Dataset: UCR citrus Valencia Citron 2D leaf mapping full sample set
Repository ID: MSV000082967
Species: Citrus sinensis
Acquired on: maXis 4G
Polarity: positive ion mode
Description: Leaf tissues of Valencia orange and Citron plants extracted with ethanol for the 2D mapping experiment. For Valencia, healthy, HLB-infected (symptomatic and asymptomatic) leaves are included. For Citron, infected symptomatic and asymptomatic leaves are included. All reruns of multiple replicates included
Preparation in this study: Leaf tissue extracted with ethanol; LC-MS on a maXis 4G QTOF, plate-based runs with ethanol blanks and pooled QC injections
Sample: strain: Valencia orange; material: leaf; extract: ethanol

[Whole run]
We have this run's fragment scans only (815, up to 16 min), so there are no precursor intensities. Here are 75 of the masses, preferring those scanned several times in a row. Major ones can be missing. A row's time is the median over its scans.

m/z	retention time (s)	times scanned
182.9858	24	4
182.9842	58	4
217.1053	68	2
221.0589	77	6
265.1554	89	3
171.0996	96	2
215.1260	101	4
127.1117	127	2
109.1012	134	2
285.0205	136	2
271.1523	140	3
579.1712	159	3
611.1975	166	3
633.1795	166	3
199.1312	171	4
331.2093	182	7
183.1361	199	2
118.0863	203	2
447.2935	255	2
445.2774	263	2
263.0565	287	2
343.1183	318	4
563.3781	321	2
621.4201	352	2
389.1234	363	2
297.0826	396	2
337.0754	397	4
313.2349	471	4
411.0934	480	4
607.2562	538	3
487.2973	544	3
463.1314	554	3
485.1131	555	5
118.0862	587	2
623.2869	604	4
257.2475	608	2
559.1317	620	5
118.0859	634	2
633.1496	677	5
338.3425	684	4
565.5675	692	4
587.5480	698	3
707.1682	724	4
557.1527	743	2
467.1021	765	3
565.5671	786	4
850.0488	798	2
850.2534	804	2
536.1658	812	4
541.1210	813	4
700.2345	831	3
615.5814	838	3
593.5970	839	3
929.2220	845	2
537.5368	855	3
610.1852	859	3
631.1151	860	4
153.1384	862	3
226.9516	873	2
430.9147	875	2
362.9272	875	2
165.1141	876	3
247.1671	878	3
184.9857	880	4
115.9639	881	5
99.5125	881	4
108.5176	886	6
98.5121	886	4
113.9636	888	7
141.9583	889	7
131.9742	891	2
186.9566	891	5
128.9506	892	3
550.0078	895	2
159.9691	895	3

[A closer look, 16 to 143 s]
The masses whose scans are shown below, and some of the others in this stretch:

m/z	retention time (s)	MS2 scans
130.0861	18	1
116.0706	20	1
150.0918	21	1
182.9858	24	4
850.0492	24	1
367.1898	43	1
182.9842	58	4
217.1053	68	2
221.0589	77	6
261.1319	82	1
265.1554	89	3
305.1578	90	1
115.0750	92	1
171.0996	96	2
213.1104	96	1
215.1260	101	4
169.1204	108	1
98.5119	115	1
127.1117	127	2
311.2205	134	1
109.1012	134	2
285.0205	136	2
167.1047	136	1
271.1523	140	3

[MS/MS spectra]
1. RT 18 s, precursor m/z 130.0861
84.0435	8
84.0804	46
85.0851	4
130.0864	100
Tentatively Pipecolic acid, O=C(O)C1CCCCN1 (C6H11NO2, [M+H]+). (p = 0.70). Likely class: Carboxylic acids and derivatives.
Candidates for C6H11NO2 [M+H]+, with the chance of each:
- Pipecolic acid, O=C(O)C1CCCCN1 70%
- other 30%
Peak formulas, by exact mass:
- 84.0435 C4H6NO+ (C2H6O lost)
- 84.0804 C5H10N+ (CH2O2 lost)
- 130.0864 C6H12NO2+ (precursor)

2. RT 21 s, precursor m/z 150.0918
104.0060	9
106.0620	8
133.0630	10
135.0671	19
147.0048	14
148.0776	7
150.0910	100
Ion C9H12NO+, likely [M+H]+ of C9H11NO; structure open.

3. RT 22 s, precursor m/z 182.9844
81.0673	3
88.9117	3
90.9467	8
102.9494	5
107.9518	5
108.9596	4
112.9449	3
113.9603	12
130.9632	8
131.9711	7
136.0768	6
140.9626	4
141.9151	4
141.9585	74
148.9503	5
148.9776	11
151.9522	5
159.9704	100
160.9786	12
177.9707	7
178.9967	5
Reads as inorganic or metal-containing ion. (p = 0.80)

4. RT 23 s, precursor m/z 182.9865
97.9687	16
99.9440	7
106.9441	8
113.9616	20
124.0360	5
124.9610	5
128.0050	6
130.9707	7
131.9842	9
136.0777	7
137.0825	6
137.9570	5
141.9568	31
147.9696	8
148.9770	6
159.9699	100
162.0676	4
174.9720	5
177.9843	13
Reads as inorganic or metal-containing ion. (p = 0.80)

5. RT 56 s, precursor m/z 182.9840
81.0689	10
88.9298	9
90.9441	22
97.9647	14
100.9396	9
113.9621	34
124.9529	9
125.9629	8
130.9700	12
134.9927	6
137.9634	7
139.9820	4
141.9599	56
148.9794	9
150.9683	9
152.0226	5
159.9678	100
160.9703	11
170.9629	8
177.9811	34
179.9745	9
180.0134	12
Reads as inorganic or metal-containing ion. A better scan would help confirm this. (p = 0.78)

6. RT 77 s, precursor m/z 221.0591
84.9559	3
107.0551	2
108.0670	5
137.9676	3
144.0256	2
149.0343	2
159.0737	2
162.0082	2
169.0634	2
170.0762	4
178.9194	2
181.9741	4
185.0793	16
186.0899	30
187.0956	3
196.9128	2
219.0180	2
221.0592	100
Ion C10H10ClN4+, likely [M+H]+ of C10H9ClN4; structure open. A better scan would help confirm this. (p = 0.92)

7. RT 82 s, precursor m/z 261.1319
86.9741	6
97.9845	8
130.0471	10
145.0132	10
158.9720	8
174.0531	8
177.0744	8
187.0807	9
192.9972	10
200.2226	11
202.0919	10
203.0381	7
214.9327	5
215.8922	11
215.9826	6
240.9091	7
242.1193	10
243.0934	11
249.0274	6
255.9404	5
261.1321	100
Ion formula probably C10H22NaO6+. This ion alone may not settle the call.

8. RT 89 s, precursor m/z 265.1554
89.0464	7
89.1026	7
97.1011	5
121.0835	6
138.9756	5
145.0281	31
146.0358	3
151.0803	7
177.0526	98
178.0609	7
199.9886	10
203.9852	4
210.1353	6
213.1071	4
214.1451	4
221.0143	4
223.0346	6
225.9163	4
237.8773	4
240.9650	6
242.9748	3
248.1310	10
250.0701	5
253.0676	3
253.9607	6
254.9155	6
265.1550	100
Tentatively Feruloylputrescine, COc1cc(C=CC(=O)NCCCCN)ccc1O (C14H20N2O3, [M+H]+). (p = 0.52). Likely class: Cinnamic acids and derivatives. A better scan would help confirm this.
Candidates for C14H20N2O3 [M+H]+, with the chance of each:
- Feruloylputrescine, COc1cc(C=CC(=O)NCCCCN)ccc1O 52%
- other 48%
Peak formulas, by exact mass:
- 97.1011 C7H13+
- 145.0281 C9H5O2+
- 177.0526 C10H9O3+ (C4H12N2 lost)
- 265.1550 C14H21N2O3+ (precursor)

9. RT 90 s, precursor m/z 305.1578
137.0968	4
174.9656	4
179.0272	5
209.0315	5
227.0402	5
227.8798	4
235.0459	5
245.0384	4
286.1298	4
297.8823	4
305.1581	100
Ion formula C12H26NaO7+; adduct and structure open. This ion alone may not settle the call.

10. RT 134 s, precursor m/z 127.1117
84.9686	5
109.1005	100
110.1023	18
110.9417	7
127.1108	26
Ion C8H15O+, likely [M+H]+ of C8H14O; structure open. (p = 0.75).
Peak formulas, by exact mass:
- 109.1005 C8H13+ (H2O lost)
- 127.1108 C8H15O+ (precursor)

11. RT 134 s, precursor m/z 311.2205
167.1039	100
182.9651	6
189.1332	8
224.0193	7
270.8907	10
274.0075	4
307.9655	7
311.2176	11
Ion formula probably C16H32NaO4+. A better scan would help confirm this. (p = 0.83).
Peak formulas, by exact mass:
- 167.1039 C8H16NaO2+
- 311.2176 C16H32NaO4+ (precursor)

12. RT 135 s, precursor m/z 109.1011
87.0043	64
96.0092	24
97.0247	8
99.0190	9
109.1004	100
Ion formula probably C8H13+. A better scan would help confirm this.

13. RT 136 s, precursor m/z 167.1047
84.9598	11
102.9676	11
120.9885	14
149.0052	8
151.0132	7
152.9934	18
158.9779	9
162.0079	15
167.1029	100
Ion formula probably C6H11N6+. A better scan would help confirm this.

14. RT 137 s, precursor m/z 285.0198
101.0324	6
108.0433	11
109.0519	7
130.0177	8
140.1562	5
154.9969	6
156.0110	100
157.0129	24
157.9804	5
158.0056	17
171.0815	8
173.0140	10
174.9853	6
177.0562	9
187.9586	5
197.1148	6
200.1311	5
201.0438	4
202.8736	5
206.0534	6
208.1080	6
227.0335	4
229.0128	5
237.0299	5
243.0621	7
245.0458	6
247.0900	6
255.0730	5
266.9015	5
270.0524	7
Tentatively Sulfaclozine, Nc1ccc(S(=O)(=O)Nc2cncc(Cl)n2)cc1 (C10H9ClN4O2S, [M+H]+). (p = 0.58). Likely class: Benzene and substituted derivatives.
Candidates for C10H9ClN4O2S [M+H]+, with the chance of each:
- Sulfaclozine, Nc1ccc(S(=O)(=O)Nc2cncc(Cl)n2)cc1 58%
- Sulfachloropyridazine, Nc1ccc(S(=O)(=O)Nc2ccc(Cl)nn2)cc1 36%
- other 6%
Peak formulas, by exact mass:
- 108.0433 C6H6NO+
- 156.0110 C6H6NO2S+
- 201.0438 C6H9N4O2S+ (C4HCl lost)

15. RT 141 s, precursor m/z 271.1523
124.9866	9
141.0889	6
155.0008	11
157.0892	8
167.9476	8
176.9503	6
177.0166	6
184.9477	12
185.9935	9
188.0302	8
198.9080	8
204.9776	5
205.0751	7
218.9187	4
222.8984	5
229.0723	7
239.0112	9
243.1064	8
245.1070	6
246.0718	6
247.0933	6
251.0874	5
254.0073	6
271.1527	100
Ion formula probably C12H24NaO5+. This ion alone may not settle the call.

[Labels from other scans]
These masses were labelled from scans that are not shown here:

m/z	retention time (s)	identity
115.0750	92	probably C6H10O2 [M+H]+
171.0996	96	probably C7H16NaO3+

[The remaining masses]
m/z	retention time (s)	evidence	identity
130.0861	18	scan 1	tentatively Pipecolic acid, C6H11NO2 [M+H]+
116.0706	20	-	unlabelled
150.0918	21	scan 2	probably C9H11NO [M+H]+
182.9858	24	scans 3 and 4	probably an inorganic or metal-containing ion
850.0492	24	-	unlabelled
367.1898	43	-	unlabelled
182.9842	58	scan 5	probably an inorganic or metal-containing ion
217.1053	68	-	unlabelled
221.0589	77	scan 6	probably C10H9ClN4 [M+H]+
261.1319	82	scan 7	tentatively C10H22NaO6+
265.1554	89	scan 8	tentatively Feruloylputrescine, C14H20N2O3 [M+H]+
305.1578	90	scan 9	probably C12H26NaO7+
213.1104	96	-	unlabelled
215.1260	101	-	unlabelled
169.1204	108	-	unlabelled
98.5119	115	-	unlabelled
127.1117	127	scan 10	probably C8H14O [M+H]+
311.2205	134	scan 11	tentatively C16H32NaO4+
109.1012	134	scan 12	tentatively C8H13+
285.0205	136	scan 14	tentatively Sulfaclozine, C10H9ClN4O2S [M+H]+, often an added standard
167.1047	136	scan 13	tentatively C6H11N6+
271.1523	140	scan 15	tentatively C12H24NaO5+